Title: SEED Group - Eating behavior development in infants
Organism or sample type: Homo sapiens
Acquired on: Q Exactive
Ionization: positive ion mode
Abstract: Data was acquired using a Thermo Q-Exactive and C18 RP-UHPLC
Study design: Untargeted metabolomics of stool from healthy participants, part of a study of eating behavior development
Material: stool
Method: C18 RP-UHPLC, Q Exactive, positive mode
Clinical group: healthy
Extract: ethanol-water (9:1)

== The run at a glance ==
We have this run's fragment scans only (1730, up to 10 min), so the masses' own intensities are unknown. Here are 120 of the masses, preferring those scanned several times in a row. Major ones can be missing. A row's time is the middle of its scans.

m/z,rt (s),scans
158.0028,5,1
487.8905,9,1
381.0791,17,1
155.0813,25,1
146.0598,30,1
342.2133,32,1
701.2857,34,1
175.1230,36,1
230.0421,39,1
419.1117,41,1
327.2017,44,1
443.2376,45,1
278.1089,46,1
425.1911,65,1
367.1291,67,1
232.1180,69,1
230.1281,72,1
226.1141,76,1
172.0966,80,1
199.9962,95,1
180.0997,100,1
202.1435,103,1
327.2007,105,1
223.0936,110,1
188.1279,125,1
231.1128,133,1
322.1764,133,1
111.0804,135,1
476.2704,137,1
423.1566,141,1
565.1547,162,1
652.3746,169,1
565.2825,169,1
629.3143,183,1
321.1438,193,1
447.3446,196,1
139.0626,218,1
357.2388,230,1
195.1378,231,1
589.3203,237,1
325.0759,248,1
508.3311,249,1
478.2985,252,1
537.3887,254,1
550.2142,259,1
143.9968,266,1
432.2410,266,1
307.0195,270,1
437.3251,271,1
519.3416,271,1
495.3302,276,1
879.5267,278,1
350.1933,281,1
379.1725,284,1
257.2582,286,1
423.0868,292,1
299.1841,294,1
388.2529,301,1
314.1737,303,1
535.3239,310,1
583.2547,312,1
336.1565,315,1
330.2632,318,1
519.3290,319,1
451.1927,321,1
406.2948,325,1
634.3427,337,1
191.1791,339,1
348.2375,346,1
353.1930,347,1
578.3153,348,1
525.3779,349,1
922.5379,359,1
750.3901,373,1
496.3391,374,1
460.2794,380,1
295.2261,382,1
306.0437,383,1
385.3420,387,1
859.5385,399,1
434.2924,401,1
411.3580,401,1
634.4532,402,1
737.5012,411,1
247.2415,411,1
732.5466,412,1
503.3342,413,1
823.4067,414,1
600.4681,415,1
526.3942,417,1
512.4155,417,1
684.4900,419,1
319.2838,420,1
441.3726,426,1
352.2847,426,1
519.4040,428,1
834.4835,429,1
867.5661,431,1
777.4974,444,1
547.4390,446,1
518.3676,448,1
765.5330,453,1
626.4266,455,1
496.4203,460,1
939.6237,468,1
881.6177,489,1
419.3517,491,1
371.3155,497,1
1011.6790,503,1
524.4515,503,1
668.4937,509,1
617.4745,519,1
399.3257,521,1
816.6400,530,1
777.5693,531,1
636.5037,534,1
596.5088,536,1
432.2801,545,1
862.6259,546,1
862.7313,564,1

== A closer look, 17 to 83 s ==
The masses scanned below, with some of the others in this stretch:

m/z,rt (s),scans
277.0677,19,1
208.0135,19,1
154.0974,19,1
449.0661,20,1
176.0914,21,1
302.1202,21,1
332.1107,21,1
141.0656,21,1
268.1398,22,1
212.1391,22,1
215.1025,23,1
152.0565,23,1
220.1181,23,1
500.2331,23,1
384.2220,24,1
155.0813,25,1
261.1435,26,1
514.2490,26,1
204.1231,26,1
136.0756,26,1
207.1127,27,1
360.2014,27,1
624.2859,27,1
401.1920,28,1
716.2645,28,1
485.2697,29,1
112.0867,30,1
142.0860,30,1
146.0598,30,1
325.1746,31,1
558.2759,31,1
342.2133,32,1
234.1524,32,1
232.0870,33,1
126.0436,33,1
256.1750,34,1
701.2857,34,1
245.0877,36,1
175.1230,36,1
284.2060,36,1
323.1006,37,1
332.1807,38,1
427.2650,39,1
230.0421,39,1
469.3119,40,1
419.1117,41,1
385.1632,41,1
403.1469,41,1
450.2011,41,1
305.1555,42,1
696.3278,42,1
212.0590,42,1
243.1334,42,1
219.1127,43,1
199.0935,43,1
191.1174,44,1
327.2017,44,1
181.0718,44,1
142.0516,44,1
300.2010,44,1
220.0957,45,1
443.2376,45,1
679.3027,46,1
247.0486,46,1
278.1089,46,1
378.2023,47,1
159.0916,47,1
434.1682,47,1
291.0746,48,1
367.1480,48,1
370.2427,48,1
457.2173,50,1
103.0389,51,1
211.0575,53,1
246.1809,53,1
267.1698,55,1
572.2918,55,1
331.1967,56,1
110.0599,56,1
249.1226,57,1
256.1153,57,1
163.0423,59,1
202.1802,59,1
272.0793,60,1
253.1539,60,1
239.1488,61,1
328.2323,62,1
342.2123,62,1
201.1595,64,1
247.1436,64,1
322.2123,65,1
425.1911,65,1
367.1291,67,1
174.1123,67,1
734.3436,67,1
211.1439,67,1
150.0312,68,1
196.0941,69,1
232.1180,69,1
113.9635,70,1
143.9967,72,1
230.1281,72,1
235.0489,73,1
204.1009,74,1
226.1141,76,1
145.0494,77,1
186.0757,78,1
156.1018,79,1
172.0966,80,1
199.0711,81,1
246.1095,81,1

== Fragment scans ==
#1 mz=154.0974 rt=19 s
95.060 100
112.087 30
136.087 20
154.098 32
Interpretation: Ion formula C7H12N3O+; adduct and structure open.
Assigned peaks: 154.098: C7H12N3O+ precursor; 136.087: C7H10N3+ loss of H2O; 112.087: C5H10N3+ loss of C2H2O; 95.060: C5H7N2+ loss of C2H5NO

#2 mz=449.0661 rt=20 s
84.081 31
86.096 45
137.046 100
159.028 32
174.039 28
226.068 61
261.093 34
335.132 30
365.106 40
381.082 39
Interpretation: Low-mass fragments fit 137.046 C5H5N4O+, 86.096 C5H12N+, 84.081 C5H10N+. Commonly read as 86.096 (leucine or isoleucine immonium), 84.081 (lysine or pipecolate immonium), though other structures fit.

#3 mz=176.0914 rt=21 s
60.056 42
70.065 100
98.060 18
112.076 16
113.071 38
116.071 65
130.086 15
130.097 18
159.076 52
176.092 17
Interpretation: Ion C7H14NO4+, likely [M+H]+ of C7H13NO4; structure open.
Assigned peaks: 176.092: C7H14NO4+ precursor; 130.086: C6H12NO2+ loss of CH2O2; 116.071: C5H10NO2+ loss of C2H4O2; 112.076: C6H10NO+ loss of CH2O2 + H2O; 98.060: C5H8NO+ loss of C2H6O3; 70.065: C4H8N+
Possible structures for C7H13NO4 [M+H]+ (probability): CC(CC(=O)O)NC(C)C(=O)O: 24%; Spermidic acid, O=C(O)CCCNCCC(=O)O: 11%; other: 65%

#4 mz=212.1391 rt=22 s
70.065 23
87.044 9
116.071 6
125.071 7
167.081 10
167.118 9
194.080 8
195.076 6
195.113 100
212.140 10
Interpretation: Ion formula C10H18N3O2+; adduct and structure open.
Assigned peaks: 212.140: C10H18N3O2+ precursor; 195.113: C10H15N2O2+ loss of NH3; 167.118: C9H15N2O+ loss of CH3NO; 167.081: C8H11N2O2+ loss of C2H7N; 125.071: C6H9N2O+ loss of C4H9NO; 116.071: C5H10NO2+ loss of C5H8N2; 87.044: C4H7O2+; 70.065: C4H8N+

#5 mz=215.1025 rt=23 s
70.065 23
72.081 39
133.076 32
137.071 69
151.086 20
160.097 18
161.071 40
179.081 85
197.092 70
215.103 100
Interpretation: Ion C9H15N2O4+, likely [M+H]+ of C9H14N2O4; structure open.
Assigned peaks: 215.103: C9H15N2O4+ precursor; 197.092: C9H13N2O3+ loss of H2O; 179.081: C9H11N2O2+ loss of 2 H2O; 161.071: C9H9N2O+ loss of 3 H2O; 160.097: C7H14NO3+ loss of C2HNO; 151.086: C8H11N2O+ loss of CH2O2 + H2O; 137.071: C7H9N2O+ loss of C2H6O3; 72.081: C4H10N+; 70.065: C4H8N+

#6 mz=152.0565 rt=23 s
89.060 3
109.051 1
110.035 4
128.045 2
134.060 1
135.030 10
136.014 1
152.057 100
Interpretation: Ion formula C5H6N5O+; adduct and structure open.
Assigned peaks: 152.057: C5H6N5O+ precursor; 135.030: C5H3N4O+ loss of NH3; 110.035: C4H4N3O+ loss of CH2N2; 109.051: C4H5N4+ loss of HNCO

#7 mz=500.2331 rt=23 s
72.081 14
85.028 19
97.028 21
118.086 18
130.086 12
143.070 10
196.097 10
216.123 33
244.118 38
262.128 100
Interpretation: Ion formula C20H38NO13+; adduct and structure open.
Assigned peaks: 262.128: C11H20NO6+; 244.118: C11H18NO5+; 216.123: C10H18NO4+; 196.097: C10H14NO3+; 143.070: C7H11O3+; 130.086: C6H12NO2+; 118.086: C5H12NO2+; 97.028: C5H5O2+; 85.028: C4H5O2+; 72.081: C4H10N+

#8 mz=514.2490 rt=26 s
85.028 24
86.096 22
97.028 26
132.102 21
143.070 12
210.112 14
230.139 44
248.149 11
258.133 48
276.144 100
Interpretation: The ion is best explained as C21H40NO13+.
Assigned peaks: 276.144: C12H22NO6+; 258.133: C12H20NO5+; 248.149: C11H22NO5+; 230.139: C11H20NO4+; 210.112: C11H16NO3+; 143.070: C7H11O3+; 132.102: C6H14NO2+; 97.028: C5H5O2+; 86.096: C5H12N+; 85.028: C4H5O2+

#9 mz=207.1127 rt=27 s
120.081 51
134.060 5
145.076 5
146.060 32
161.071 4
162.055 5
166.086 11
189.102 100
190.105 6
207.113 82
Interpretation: Ion formula C11H15N2O2+; adduct and structure open.
Assigned peaks: 207.113: C11H15N2O2+ precursor; 189.102: C11H13N2O+ loss of H2O; 166.086: C9H12NO2+ loss of C2H3N; 162.055: C9H8NO2+ loss of C2H7N; 161.071: C9H9N2O+ loss of C2H6O; 146.060: C9H8NO+ loss of C2H7NO; 145.076: C9H9N2+ loss of C2H6O2; 134.060: C8H8NO+ loss of C3H7NO; 120.081: C8H10N+ loss of C3H5NO2

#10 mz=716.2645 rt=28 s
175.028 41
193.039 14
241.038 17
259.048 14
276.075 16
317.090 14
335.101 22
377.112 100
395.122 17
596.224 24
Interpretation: Formula candidates: C25H52NO18P2+ 0.10.

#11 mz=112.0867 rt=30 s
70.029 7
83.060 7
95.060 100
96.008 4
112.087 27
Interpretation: Best structure, with high confidence: Histamine, NCCc1c[nH]cn1 (C5H9N3, [M+H]+).
Assigned peaks: 112.087: C5H10N3+ precursor; 95.060: C5H7N2+ loss of NH3; 83.060: C4H7N2+ loss of CH3N
Possible structures for C5H9N3 [M+H]+ (probability): Histamine, NCCc1c[nH]cn1: 95%; other: 5%

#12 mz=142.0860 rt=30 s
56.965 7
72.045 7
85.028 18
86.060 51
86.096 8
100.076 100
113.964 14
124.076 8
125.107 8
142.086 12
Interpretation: Ion formula C7H12NO2+; adduct and structure open.
Assigned peaks: 142.086: C7H12NO2+ precursor; 124.076: C7H10NO+ loss of H2O; 100.076: C5H10NO+ loss of C2H2O; 86.096: C5H12N+ loss of C2O2; 86.060: C4H8NO+ loss of C3H4O; 85.028: C4H5O2+ loss of C3H7N; 72.045: C3H6NO+ loss of C4H6O

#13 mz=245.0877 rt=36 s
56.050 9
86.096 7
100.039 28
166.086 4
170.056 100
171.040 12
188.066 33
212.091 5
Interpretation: Ion C8H13N4O5+, likely [M+H]+ of C8H12N4O5; structure open.
Assigned peaks: 188.066: C6H10N3O4+ loss of C2H3NO; 171.040: C6H7N2O4+ loss of C2H6N2O; 170.056: C6H8N3O3+ loss of C2H5NO2; 100.039: C4H6NO2+; 86.096: C5H12N+; 56.050: C3H6N+

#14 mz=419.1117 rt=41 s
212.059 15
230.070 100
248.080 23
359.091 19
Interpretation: Formula candidates: C16H23N2O9S+ 0.64. Top candidate: [M+H]+ of C16H22N2O9S. Assuming C16H23N2O9S+: assigned product ions: 359.091 C14H19N2O7S+, 230.070 C6H16NO6S+, 212.059 C6H14NO5S+. Neutral losses: C2H4O2 to 359.091.

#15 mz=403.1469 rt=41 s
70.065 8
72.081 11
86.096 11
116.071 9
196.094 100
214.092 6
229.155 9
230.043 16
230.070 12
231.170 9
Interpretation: Formula candidates: C13H28N2O10P+ 0.16; C18H24N2NaO7+ 0.09. Low-mass fragments fit 116.071 C5H10NO2+, 86.096 C5H12N+, 72.081 C4H10N+, 70.065 C4H8N+.

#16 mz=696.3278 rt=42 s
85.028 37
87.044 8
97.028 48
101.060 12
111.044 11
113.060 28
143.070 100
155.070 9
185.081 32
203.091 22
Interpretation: Ion C27H54NO19+, likely [M+NH4]+ of C27H50O19; structure open.
Assigned peaks: 203.091: C9H15O5+; 185.081: C9H13O4+; 155.070: C8H11O3+; 143.070: C7H11O3+; 113.060: C6H9O2+; 111.044: C6H7O2+; 101.060: C5H9O2+; 97.028: C5H5O2+; 87.044: C4H7O2+; 85.028: C4H5O2+

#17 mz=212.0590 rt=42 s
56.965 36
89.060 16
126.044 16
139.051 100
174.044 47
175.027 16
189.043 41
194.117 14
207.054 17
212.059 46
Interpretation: Probably not a sample metabolite as such: calcium adduct ion, CaC8H14NO3+.

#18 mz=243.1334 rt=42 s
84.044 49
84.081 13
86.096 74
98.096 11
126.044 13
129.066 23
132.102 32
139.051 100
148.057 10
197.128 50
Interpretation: Ion C11H19N2O4+, likely [M+H]+ of C11H18N2O4; structure open.
Assigned peaks: 197.128: C10H17N2O2+ loss of CH2O2; 132.102: C6H14NO2+; 129.066: C5H9N2O2+; 98.096: C6H12N+; 86.096: C5H12N+; 84.081: C5H10N+; 84.044: C4H6NO+

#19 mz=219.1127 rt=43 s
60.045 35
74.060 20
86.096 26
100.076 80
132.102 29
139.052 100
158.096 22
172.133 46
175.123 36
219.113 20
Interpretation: Best ion formula, uncertain: C12H15N2O2+.

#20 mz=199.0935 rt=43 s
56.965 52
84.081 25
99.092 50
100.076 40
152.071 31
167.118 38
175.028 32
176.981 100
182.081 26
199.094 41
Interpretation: Low-mass fragments fit 152.071 C8H10NO2+.

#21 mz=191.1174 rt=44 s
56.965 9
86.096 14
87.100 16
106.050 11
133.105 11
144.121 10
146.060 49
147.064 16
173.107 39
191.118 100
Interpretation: Best ion formula, uncertain: C11H15N2O+.
Assigned peaks: 191.118: C11H15N2O+ precursor; 173.107: C11H13N2+ loss of H2O; 146.060: C9H8NO+ loss of C2H7N; 86.096: C5H12N+

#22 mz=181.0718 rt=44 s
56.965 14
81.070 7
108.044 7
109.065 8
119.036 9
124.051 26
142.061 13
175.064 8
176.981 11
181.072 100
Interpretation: Ion C7H9N4O2+, likely [M+H]+ of C7H8N4O2; structure open.

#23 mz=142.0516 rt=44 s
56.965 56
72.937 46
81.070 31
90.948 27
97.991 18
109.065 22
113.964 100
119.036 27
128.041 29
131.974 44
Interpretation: Unknown.

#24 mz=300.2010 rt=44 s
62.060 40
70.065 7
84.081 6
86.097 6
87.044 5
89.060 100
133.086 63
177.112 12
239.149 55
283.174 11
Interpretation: Best ion formula, uncertain: C12H30NO7+.
Assigned peaks: 283.174: C12H27O7+ loss of NH3; 239.149: C10H23O6+ loss of C2H7NO; 89.060: C4H9O2+; 87.044: C4H7O2+

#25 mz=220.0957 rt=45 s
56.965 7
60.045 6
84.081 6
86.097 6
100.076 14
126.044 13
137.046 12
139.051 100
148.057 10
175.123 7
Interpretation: Best ion formula, uncertain: C12H14NO3+. This scan alone may not settle the call. Some main peaks are unassigned, so the spectrum may be mixed.

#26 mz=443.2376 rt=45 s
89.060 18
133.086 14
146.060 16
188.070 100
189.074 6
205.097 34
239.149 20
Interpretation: Low-mass fragments fit 89.060 C4H9O2+. Commonly read as 89.060 (polyethylene glycol unit), though other structures fit.

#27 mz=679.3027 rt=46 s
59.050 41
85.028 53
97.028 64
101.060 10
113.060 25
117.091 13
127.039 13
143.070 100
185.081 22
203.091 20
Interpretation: Elutes with scan 16, and the two masses fit one molecule, C27H50O19, as [M+NH4]+ there and [M+H]+ here. From this scan alone: Formula candidates: C28H47N4O15+ 0.09. Low-mass fragments fit 143.070 C7H11O3+, 127.039 C6H7O3+, 117.091 C6H13O2+, 113.060 C6H9O2+, 101.060 C5H9O2+, 97.028 C5H5O2+, 85.028 C4H5O2+, 59.050 C3H7O+.

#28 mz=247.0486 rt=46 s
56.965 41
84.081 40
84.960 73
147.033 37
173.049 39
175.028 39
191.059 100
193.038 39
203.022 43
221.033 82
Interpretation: Probably not a sample metabolite as such: calcium adduct ion, CaC8H15O6+.

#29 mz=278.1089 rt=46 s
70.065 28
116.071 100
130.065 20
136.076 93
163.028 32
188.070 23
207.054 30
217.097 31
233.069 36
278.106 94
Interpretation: Low-mass fragments fit 70.065 C4H8N+. Commonly read as 70.065 (proline immonium), though other structures fit.

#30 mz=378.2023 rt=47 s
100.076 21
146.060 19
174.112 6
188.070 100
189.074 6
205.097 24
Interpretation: Best ion formula, uncertain: C19H28N3O5+. This scan alone may not settle the call.
Assigned peaks: 205.097: C11H13N2O2+; 188.070: C11H10NO2+; 174.112: C8H16NO3+; 146.060: C9H8NO+; 100.076: C5H10NO+
Possible structures for C19H27N3O5 [M+H]+ (probability): Val-Tyr-Pro, CC(C)C(N)C(=O)NC(Cc1ccc(O)cc1)C(=O)N1CCCC1C(=O)O: 17%; Tyr-Val-Pro, CC(C)C(NC(=O)C(N)Cc1ccc(O)cc1)C(=O)N1CCCC1C(=O)O: 12%; other: 71%

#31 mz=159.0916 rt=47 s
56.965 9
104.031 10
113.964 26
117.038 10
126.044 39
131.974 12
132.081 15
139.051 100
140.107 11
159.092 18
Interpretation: Best ion formula, uncertain: C10H11N2+. This scan alone may not settle the call. Some main peaks are unassigned, so the spectrum may be mixed.

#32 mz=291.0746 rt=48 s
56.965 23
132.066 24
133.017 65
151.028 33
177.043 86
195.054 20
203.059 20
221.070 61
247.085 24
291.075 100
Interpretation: Probably not a sample metabolite as such: calcium adduct ion, CaC10H19O7+.

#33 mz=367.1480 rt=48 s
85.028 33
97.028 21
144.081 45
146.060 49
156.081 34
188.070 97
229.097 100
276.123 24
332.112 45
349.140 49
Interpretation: Tentatively 1-beta-D-Glucopyranosyl-L-tryptophan, NC(Cc1cn(C2OC(CO)C(O)C(O)C2O)c2ccccc12)C(=O)O (C17H22N2O7, [M+H]+).
Assigned peaks: 349.140: C17H21N2O6+ loss of H2O; 332.112: C17H18NO6+ loss of H2O + NH3; 276.123: C15H18NO4+ loss of C2H5NO3; 229.097: C13H13N2O2+; 188.070: C11H10NO2+; 156.081: C11H10N+; 146.060: C9H8NO+; 144.081: C10H10N+; 97.028: C5H5O2+; 85.028: C4H5O2+
Possible structures for C17H22N2O7 [M+H]+ (probability): 1-beta-D-Glucopyranosyl-L-tryptophan, NC(Cc1cn(C2OC(CO)C(O)C(O)C2O)c2ccccc12)C(=O)O: 67%; Tryptophan 2-C-mannoside, NC(Cc1c(C2OC(CO)C(O)C(O)C2O)[nH]c2ccccc12)C(=O)O: 9%; other: 24%

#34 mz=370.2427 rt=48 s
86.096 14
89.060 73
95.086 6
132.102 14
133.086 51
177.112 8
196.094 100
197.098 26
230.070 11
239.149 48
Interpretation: Formula candidates: C16H36NO8+ 0.62. Assuming C16H36NO8+: peaks explained: 239.149 C10H23O6+, 177.112 C8H17O4+, 95.086 C7H11+, 89.060 C4H9O2+.

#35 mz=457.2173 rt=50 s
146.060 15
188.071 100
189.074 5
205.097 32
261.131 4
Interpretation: Ion C21H33N2O9+, likely [M+H]+ of C21H32N2O9; structure open. This scan alone may not settle the call.
Assigned peaks: 205.097: C11H13N2O2+; 188.071: C11H10NO2+; 146.060: C9H8NO+

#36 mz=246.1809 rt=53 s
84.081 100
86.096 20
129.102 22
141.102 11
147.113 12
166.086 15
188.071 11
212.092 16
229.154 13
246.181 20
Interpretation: [M+H]+ of C11H23N3O3. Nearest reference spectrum Lysylvaline, CC(C)C(NC(=O)C(N)CCCCN)C(=O)O; the fit is partial, so an isomer is as likely.
Assigned peaks: 246.181: C11H24N3O3+ precursor; 229.154: C11H21N2O3+ loss of NH3; 147.113: C6H15N2O2+ loss of C5H9NO; 129.102: C6H13N2O+; 86.096: C5H12N+; 84.081: C5H10N+

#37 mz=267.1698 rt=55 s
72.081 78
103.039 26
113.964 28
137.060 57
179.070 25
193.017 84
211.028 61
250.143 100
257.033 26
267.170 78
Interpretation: Ion C14H23N2O3+, likely [M+H]+ of C14H22N2O3; structure open.
Assigned peaks: 267.170: C14H23N2O3+ precursor; 250.143: C14H20NO3+ loss of NH3; 179.070: C10H11O3+ loss of C4H12N2; 137.060: C8H9O2+; 103.039: C4H7O3+; 72.081: C4H10N+
Possible structures for C14H22N2O3 [M+H]+ (probability): COc1cc(CCC(=O)NCCCCN)ccc1O: 46%; COc1ccc(CCC(=O)NCCCCN)cc1O (in silico): 4%; other: 50%

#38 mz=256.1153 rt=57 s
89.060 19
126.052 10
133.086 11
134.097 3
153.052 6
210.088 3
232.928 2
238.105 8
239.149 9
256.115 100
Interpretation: Ion C10H19NNaO5+, likely [M+Na]+ of C10H19NO5; structure open.
Assigned peaks: 256.115: C10H19NNaO5+ precursor; 238.105: C10H17NNaO4+ loss of H2O; 153.052: C6H10NaO3+; 134.097: C9H12N+; 126.052: C4H9NNaO2+; 89.060: C4H9O2+
Possible structures for C10H19NO5 [M+Na]+ (probability): Hopantenic acid, CC(C)(CO)C(O)C(=O)NCCCC(=O)O: 27%; CC(CNC(=O)C(O)C(C)(C)CO)C(=O)O: 8%; other: 65%

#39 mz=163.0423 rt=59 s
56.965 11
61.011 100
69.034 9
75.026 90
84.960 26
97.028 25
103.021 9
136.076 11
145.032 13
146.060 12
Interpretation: Tentatively 5-methylsulfanyl-3-oxopentanoic acid, CSCCC(=O)CC(=O)O (C6H10O3S, [M+H]+).
Assigned peaks: 145.032: C6H9O2S+ loss of H2O; 103.021: C4H7OS+ loss of C2H4O2; 97.028: C5H5O2+; 75.026: C3H7S+ loss of C3H4O3; 69.034: C4H5O+ loss of C2H6O2S; 61.011: C2H5S+
Possible structures for C6H10O3S [M+H]+ (probability): 5-methylsulfanyl-3-oxopentanoic acid, CSCCC(=O)CC(=O)O: 51%; other: 49%

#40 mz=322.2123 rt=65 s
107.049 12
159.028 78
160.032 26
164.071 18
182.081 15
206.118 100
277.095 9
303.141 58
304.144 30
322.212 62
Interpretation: Ion C17H28N3O3+, likely [M+H]+ of C17H27N3O3; structure open.

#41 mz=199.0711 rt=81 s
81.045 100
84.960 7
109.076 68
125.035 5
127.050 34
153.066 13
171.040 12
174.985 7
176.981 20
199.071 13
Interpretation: Ion C8H11N2O4+, likely [M+H]+ of C8H10N2O4; structure open.
Assigned peaks: 199.071: C8H11N2O4+ precursor; 171.040: C6H7N2O4+ loss of C2H4; 153.066: C7H9N2O2+ loss of CH2O2; 127.050: C5H7N2O2+ loss of C3H4O2; 125.035: C5H5N2O2+ loss of C3H6O2; 109.076: C6H9N2+ loss of C2H2O4; 81.045: C4H5N2+

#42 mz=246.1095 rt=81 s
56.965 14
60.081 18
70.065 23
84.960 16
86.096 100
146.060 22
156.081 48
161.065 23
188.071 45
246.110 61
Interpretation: Low-mass fragments fit 86.096 C5H12N+, 70.065 C4H8N+, 60.081 C3H10N+. Commonly read as 70.065 (proline immonium), though other structures fit.

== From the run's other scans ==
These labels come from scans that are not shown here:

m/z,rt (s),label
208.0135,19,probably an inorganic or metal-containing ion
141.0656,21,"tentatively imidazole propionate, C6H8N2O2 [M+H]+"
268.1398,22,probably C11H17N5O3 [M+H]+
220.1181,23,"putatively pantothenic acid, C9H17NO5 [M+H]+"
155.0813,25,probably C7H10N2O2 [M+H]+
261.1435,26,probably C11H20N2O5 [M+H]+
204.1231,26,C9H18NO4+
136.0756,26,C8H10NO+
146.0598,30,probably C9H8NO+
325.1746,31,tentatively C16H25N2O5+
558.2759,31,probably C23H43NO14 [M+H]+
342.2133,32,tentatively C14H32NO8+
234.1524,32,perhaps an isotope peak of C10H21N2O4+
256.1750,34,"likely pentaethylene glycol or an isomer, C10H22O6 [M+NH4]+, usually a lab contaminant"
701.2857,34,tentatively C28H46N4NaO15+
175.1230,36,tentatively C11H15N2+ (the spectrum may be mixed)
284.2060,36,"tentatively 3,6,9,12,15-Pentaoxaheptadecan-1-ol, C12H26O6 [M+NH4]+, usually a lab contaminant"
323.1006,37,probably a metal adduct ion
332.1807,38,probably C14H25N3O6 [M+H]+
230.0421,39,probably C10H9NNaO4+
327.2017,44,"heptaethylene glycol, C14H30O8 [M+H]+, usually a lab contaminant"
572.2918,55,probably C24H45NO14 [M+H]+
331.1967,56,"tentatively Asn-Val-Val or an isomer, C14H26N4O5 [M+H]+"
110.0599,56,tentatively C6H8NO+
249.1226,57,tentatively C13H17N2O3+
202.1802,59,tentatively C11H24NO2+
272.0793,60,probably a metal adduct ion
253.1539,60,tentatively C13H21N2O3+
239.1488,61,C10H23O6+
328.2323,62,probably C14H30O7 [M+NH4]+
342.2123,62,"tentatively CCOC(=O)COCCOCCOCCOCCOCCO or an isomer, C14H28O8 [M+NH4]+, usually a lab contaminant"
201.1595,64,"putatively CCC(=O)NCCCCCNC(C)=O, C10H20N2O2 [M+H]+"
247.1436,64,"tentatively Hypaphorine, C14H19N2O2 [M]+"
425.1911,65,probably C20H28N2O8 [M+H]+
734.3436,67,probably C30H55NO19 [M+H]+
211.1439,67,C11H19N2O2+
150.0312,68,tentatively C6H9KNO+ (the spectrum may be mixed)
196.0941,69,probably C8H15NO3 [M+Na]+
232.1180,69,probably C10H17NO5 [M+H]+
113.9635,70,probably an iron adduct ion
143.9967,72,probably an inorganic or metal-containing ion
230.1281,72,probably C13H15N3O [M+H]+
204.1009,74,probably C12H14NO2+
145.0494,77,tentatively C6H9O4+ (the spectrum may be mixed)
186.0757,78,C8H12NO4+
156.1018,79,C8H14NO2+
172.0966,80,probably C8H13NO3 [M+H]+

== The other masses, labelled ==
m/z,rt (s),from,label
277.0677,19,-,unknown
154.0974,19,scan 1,C7H12N3O+
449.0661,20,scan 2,unknown
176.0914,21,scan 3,probably C7H13NO4 [M+H]+
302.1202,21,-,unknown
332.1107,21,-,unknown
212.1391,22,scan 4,C10H18N3O2+
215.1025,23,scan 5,probably C9H14N2O4 [M+H]+
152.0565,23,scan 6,C5H6N5O+
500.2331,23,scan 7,C20H38NO13+
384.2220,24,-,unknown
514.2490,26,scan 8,C21H40NO13+
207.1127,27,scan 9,C11H15N2O2+
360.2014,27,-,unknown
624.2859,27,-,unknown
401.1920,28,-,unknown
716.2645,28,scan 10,unknown
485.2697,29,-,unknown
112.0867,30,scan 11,"Histamine, C5H9N3 [M+H]+"
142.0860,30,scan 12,C7H12NO2+
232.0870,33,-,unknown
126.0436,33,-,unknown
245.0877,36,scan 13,probably C8H12N4O5 [M+H]+
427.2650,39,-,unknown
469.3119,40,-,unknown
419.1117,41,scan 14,unknown
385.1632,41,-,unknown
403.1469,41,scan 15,unknown
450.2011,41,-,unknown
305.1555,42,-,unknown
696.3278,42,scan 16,probably C27H50O19 [M+NH4]+
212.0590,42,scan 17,probably a calcium adduct ion
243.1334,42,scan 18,probably C11H18N2O4 [M+H]+
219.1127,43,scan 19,tentatively C12H15N2O2+
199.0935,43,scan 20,unknown
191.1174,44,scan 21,tentatively C11H15N2O+
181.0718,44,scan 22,probably C7H8N4O2 [M+H]+
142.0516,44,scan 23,unknown
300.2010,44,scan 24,tentatively C12H30NO7+
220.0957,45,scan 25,tentatively C12H14NO3+ (the spectrum may be mixed)
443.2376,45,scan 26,unknown
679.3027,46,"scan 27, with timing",probably [M+H]+ of the molecule that gives 696.3278 (C27H50O19)
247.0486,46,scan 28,probably a calcium adduct ion
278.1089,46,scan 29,unknown
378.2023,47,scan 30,tentatively C19H28N3O5+
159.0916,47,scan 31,tentatively C10H11N2+ (the spectrum may be mixed)
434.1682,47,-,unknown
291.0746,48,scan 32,probably a calcium adduct ion
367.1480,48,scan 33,"tentatively 1-beta-D-Glucopyranosyl-L-tryptophan, C17H22N2O7 [M+H]+"
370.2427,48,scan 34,unknown
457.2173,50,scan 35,probably C21H32N2O9 [M+H]+
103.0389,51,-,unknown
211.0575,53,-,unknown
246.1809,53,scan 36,"tentatively Lysylvaline or an isomer, C11H23N3O3 [M+H]+"
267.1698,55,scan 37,probably C14H22N2O3 [M+H]+
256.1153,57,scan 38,probably C10H19NO5 [M+Na]+
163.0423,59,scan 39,"tentatively 5-methylsulfanyl-3-oxopentanoic acid, C6H10O3S [M+H]+"
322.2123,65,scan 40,probably C17H27N3O3 [M+H]+
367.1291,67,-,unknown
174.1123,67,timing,probably [M+H]+ of the molecule that gives 196.0941 (C8H15NO3)
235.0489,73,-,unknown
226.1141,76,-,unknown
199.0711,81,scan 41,probably C8H10N2O4 [M+H]+
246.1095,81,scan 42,unknown

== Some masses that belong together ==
- At 42 s, 2 masses probably come from one molecule, C27H50O19: 696.3278 [M+NH4]+ and 679.3027 [M+H]+.
- At 69 s, 2 masses probably come from one molecule, C8H15NO3: 196.0941 [M+Na]+ and 174.1123 [M+H]+.